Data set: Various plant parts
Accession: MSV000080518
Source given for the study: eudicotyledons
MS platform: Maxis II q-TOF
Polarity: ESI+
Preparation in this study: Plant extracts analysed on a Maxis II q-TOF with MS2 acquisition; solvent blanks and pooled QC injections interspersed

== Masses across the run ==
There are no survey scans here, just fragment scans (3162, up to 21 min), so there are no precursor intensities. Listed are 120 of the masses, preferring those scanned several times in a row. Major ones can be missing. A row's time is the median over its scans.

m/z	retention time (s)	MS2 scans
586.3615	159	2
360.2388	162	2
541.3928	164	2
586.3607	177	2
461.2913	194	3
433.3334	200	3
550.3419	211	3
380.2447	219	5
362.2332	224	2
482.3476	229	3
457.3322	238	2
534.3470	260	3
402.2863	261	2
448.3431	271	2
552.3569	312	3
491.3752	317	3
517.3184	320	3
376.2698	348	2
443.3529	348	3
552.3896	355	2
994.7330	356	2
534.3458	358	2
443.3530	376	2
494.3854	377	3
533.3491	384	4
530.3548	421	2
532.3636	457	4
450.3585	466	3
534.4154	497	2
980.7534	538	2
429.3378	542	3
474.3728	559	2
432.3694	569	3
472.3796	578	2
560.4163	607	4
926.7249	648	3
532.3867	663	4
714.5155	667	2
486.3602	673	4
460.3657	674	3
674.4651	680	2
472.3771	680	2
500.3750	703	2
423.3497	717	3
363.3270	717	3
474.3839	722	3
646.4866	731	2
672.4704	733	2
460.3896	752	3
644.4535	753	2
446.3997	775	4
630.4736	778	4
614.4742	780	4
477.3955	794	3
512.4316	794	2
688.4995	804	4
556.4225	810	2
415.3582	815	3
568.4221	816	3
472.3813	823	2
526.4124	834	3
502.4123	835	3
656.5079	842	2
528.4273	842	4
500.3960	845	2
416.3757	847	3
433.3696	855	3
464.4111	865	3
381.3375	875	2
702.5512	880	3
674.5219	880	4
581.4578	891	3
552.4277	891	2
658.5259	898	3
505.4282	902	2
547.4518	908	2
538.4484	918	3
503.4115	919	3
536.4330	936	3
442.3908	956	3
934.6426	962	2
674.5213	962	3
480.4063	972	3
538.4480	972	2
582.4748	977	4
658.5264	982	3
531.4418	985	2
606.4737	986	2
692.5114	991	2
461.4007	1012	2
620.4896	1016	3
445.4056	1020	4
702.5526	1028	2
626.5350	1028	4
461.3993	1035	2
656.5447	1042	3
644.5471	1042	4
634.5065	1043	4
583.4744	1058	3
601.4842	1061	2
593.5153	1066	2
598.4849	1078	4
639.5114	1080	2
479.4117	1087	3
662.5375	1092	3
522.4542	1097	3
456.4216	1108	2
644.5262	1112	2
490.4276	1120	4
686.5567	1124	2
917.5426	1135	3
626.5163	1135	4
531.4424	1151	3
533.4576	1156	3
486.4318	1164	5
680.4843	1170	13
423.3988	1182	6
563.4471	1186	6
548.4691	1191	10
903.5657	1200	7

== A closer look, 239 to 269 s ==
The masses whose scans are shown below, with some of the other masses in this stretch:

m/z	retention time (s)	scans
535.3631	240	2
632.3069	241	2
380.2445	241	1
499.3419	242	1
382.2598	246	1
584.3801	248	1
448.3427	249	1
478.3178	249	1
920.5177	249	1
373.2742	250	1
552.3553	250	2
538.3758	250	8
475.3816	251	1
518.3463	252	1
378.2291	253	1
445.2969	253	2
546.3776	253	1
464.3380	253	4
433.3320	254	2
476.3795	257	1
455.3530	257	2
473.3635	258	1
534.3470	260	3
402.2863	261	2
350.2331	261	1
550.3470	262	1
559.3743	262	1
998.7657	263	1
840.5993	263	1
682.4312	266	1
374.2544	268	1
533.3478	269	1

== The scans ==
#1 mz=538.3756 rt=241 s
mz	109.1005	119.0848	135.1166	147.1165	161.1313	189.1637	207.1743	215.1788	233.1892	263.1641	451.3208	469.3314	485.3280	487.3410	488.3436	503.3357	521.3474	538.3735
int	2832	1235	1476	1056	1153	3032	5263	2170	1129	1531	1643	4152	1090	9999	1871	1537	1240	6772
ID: Likely formula C30H48O7 ([M+NH4]+, ion C30H52NO7+).

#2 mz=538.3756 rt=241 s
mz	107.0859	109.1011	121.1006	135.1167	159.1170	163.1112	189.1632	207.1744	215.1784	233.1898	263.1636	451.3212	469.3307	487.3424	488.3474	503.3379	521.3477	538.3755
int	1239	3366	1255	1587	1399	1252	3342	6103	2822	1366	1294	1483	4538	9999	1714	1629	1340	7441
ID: Likely formula C30H48O7 ([M+NH4]+, ion C30H52NO7+).
Assigned peaks: 107.0859 = C8H11+; 109.1011 = C8H13+; 207.1744 = C14H23O+; 233.1898 = C16H25O+; 263.1636 = C16H23O3+; 503.3379 = C30H47O6+ (loss of H2O + NH3); 521.3477 = C30H49O7+ (loss of NH3); 538.3755 = precursor

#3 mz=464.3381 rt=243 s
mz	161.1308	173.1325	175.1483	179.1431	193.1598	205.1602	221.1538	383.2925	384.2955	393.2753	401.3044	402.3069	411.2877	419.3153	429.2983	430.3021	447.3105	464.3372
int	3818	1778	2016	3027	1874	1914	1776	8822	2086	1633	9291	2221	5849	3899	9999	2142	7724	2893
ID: Ion formula C27H46NO5+; adduct and structure open. A better scan would help confirm this.

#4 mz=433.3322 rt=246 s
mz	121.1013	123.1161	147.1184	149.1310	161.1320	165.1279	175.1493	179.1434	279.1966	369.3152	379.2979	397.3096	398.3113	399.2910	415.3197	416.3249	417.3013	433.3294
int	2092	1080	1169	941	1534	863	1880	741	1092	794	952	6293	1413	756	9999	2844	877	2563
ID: Ion formula C27H45O4+; adduct and structure open.
Assigned peaks: 165.1279 = C11H17O+; 179.1434 = C12H19O+; 279.1966 = C17H27O3+; 369.3152 = C26H41O+ (loss of CH2O2 + H2O); 397.3096 = C27H41O2+ (loss of 2 H2O); 399.2910 = C26H39O3+; 415.3197 = C27H43O3+ (loss of H2O); 417.3013 = C26H41O4+ (loss of CH4); 433.3294 = precursor

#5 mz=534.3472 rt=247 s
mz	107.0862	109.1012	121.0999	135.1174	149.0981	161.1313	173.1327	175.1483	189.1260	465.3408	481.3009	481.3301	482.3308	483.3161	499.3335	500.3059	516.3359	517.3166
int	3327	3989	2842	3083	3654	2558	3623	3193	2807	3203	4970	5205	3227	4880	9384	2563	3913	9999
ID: Precursor loses H2O to 516.3359. Small ions: 173.1327 C13H17+, 109.1012 C8H13+, 107.0862 C8H11+. No formula scored well. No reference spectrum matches.

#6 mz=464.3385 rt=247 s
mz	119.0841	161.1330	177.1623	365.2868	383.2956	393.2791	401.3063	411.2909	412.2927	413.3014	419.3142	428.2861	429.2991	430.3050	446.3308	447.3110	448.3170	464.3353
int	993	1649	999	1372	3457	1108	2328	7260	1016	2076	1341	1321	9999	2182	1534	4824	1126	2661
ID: Ion formula C27H46NO5+; adduct and structure open.
Assigned peaks: 365.2868 = C26H37O+; 383.2956 = C26H39O2+; 393.2791 = C27H37O2+; 401.3063 = C26H41O3+ (loss of CH5NO2); 411.2909 = C27H39O3+ (loss of 2 H2O + NH3); 429.2991 = C27H41O4+ (loss of H2O + NH3); 446.3308 = C27H44NO4+ (loss of H2O); 447.3110 = C27H43O5+ (loss of NH3); 464.3353 = precursor

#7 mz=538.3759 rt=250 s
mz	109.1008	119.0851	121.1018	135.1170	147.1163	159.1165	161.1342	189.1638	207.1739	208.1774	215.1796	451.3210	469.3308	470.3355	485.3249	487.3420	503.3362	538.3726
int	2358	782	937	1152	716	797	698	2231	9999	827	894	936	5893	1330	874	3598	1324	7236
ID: Likely formula C30H48O7 ([M+NH4]+, ion C30H52NO7+).
Assigned peaks: 109.1008 = C8H13+; 119.0851 = C9H11+; 189.1638 = C14H21+; 207.1739 = C14H23O+; 215.1796 = C16H23+; 485.3249 = C30H45O5+ (loss of 2 H2O + NH3); 503.3362 = C30H47O6+ (loss of H2O + NH3); 538.3726 = precursor

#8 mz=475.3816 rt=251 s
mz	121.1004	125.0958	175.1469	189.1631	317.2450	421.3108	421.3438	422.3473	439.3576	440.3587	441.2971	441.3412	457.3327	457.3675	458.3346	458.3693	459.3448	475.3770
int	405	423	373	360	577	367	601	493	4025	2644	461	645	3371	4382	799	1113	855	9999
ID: Tentative composition C30H51O4+.

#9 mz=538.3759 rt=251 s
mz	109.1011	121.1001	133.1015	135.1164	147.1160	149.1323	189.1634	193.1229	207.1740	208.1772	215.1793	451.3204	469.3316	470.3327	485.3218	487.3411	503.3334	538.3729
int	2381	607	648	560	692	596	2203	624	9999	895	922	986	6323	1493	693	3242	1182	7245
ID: Likely formula C30H48O7 ([M+NH4]+, ion C30H52NO7+).
Assigned peaks: 109.1011 = C8H13+; 189.1634 = C14H21+; 193.1229 = C12H17O2+; 207.1740 = C14H23O+; 215.1793 = C16H23+; 538.3729 = precursor

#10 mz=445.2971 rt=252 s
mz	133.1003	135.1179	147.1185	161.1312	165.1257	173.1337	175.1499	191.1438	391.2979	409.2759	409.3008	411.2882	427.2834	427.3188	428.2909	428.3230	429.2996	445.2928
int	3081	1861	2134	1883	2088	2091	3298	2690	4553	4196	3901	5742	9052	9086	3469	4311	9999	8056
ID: Precursor loses 2 H2O to 409.2759. Small ions: 173.1337 C13H17+. No formula scored well. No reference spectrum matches.

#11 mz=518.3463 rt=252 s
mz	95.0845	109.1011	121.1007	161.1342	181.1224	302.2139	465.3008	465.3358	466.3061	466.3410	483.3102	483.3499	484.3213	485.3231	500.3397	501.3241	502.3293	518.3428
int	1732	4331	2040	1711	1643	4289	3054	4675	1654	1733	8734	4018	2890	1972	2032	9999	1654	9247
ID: Precursor loses H2O + NH3 to 483.3102. Small ions: 109.1011 C8H13+. No formula scored well. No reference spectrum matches.

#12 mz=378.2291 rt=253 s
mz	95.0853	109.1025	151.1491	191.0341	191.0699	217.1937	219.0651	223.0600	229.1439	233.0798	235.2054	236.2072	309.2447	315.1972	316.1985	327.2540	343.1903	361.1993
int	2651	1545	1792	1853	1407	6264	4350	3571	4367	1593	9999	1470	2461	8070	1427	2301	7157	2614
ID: Tentative composition C21H32NO5+.
Assigned peaks: 95.0853 = C7H11+; 109.1025 = C8H13+; 151.1491 = C11H19+; 191.0341 = C10H7O4+; 191.0699 = C11H11O3+; 219.0651 = C12H11O4+; 223.0600 = C11H11O5+; 229.1439 = C12H21O4+; 235.2054 = C16H27O+; 315.1972 = C20H27O3+ (loss of CH5NO2); 343.1903 = C21H27O4+ (loss of H2O + NH3)

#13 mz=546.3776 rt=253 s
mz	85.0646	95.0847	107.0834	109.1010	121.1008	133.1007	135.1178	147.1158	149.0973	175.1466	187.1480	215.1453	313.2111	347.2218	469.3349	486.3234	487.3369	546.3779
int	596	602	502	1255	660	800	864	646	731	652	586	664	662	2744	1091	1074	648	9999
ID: Small ions: 149.0973 C10H13O+, 109.1010 C8H13+. No formula scored well. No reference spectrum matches.

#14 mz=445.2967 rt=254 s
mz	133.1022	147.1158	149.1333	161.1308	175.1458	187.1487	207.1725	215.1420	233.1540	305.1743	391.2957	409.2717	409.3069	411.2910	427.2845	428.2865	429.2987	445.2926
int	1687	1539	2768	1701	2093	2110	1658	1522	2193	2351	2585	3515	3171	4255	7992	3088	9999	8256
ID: No formula scored well. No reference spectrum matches.

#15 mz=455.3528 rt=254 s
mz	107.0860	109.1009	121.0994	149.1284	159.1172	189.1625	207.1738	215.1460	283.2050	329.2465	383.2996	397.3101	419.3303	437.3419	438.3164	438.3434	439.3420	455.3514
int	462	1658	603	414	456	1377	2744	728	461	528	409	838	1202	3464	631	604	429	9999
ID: Ion formula C30H47O3+; adduct and structure open.
Assigned peaks: 107.0860 = C8H11+; 109.1009 = C8H13+; 207.1738 = C14H23O+; 283.2050 = C20H27O+; 397.3101 = C27H41O2+ (loss of C3H6O); 419.3303 = C30H43O+ (loss of 2 H2O); 437.3419 = C30H45O2+ (loss of H2O); 455.3514 = precursor

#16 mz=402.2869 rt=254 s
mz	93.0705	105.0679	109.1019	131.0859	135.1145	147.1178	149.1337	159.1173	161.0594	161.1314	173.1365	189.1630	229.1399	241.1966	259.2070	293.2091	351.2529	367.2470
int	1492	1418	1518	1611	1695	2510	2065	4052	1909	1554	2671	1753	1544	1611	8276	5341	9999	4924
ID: Likely formula C21H36O6 ([M+NH4]+, ion C21H40NO6+).

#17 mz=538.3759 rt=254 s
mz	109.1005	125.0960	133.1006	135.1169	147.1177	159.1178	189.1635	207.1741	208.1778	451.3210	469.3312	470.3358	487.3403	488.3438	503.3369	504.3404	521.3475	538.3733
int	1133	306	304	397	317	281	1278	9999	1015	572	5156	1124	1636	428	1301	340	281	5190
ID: Likely formula C30H48O7 ([M+NH4]+, ion C30H52NO7+).
Assigned peaks: 189.1635 = C14H21+; 207.1741 = C14H23O+; 503.3369 = C30H47O6+ (loss of H2O + NH3); 538.3733 = precursor

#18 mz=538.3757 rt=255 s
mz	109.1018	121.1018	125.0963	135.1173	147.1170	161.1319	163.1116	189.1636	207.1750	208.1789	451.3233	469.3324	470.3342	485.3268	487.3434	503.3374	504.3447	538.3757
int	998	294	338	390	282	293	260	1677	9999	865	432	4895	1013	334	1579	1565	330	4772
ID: Likely formula C30H48O7 ([M+NH4]+, ion C30H52NO7+).
Assigned peaks: 109.1018 = C8H13+; 189.1636 = C14H21+; 207.1750 = C14H23O+; 503.3374 = C30H47O6+ (loss of H2O + NH3); 538.3757 = precursor

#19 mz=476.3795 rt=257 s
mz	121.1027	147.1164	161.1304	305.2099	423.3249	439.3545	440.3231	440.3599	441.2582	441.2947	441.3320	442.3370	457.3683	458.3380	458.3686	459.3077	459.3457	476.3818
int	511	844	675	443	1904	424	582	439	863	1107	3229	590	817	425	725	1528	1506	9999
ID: Precursor loses H2O to 458.3686, 2 H2O to 440.3599. No formula scored well. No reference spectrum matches.

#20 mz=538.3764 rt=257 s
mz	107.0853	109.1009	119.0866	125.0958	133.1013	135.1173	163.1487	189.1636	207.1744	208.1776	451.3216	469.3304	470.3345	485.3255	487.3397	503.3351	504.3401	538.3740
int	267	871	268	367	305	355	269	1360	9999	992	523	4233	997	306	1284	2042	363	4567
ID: Likely formula C30H48O7 ([M+NH4]+, ion C30H52NO7+).
Assigned peaks: 109.1009 = C8H13+; 189.1636 = C14H21+; 207.1744 = C14H23O+; 538.3740 = precursor

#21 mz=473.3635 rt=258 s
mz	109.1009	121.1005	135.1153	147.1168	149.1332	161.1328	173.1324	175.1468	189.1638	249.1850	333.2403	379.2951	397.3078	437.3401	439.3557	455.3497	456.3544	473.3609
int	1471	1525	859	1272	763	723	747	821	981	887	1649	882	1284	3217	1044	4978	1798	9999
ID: Ion formula C30H49O4+; adduct and structure open. A better scan would help confirm this.

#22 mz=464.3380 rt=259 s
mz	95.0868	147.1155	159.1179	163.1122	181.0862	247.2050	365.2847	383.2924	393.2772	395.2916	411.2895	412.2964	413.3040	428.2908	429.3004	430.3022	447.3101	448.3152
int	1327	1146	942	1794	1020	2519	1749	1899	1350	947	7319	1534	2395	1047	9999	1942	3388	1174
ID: Likely formula C27H42O5 ([M+NH4]+, ion C27H46NO5+).
Assigned peaks: 95.0868 = C7H11+; 163.1122 = C11H15O+; 181.0862 = C10H13O3+; 247.2050 = C17H27O+; 365.2847 = C26H37O+; 411.2895 = C27H39O3+ (loss of 2 H2O + NH3); 412.2964 = C27H40O3+•; 429.3004 = C27H41O4+ (loss of H2O + NH3); 447.3101 = C27H43O5+ (loss of NH3)

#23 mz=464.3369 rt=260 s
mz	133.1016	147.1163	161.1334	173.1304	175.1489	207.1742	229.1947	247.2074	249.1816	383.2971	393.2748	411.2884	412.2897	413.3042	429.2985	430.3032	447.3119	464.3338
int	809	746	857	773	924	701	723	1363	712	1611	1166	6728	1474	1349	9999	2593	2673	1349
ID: Likely formula C27H42O5 ([M+NH4]+, ion C27H46NO5+).

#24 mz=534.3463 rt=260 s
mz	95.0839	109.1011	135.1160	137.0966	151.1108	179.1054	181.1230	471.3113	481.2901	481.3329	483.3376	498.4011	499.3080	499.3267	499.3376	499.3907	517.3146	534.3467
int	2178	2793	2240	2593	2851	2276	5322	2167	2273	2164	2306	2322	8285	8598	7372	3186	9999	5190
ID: Tentative composition C30H48NO7+. A better scan would help confirm this.

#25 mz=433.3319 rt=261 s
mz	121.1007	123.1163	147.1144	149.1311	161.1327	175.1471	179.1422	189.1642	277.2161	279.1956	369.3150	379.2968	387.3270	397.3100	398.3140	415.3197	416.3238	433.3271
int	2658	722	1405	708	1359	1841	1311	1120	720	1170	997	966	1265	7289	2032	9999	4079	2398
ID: Ion formula C27H45O4+; adduct and structure open.
Assigned peaks: 189.1642 = C14H21+; 277.2161 = C18H29O2+; 279.1956 = C17H27O3+; 369.3150 = C26H41O+ (loss of CH2O2 + H2O); 387.3270 = C26H43O2+ (loss of CH2O2); 397.3100 = C27H41O2+ (loss of 2 H2O); 415.3197 = C27H43O3+ (loss of H2O)

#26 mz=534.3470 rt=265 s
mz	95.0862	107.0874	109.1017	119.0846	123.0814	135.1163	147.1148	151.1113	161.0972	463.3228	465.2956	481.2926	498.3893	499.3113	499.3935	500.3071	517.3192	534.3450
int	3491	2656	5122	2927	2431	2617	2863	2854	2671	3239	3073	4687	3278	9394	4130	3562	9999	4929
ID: Tentative composition C30H48NO7+. A better scan would help confirm this.

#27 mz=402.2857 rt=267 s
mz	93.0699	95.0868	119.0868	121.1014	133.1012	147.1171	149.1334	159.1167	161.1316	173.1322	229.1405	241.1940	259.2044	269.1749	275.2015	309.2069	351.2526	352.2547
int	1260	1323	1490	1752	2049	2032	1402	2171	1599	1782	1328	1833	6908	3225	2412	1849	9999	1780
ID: Likely formula C21H36O6 ([M+NH4]+, ion C21H40NO6+).
Assigned peaks: 93.0699 = C7H9+; 95.0868 = C7H11+; 119.0868 = C9H11+; 173.1322 = C13H17+; 269.1749 = C15H25O4+; 275.2015 = C18H27O2+; 309.2069 = C18H29O4+

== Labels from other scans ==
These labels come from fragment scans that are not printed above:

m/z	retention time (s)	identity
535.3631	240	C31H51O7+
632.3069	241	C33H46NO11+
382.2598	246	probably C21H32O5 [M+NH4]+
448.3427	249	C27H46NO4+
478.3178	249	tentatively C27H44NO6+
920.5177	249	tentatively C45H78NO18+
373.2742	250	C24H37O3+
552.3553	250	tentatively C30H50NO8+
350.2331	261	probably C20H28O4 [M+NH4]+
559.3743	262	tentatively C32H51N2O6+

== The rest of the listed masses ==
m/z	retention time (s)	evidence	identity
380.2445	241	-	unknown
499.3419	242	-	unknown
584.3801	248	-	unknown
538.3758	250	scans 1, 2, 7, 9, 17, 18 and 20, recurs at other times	probably C30H48O7 [M+NH4]+ (perhaps background, or a peak's tail)
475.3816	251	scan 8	tentatively C30H51O4+
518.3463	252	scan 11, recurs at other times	unknown (perhaps background, or a peak's tail)
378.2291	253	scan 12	tentatively C21H32NO5+
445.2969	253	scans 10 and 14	unknown
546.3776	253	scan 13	unknown
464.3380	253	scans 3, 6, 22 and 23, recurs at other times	probably C27H42O5 [M+NH4]+ (perhaps background, or a peak's tail)
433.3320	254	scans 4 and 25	C27H45O4+
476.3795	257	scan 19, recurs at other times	unknown (perhaps background, or a peak's tail)
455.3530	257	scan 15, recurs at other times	C30H47O3+ (perhaps background, or a peak's tail)
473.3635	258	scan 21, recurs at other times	probably C30H49O4+ (perhaps background, or a peak's tail)
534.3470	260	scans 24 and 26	tentatively C30H48NO7+
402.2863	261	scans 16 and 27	probably C21H36O6 [M+NH4]+
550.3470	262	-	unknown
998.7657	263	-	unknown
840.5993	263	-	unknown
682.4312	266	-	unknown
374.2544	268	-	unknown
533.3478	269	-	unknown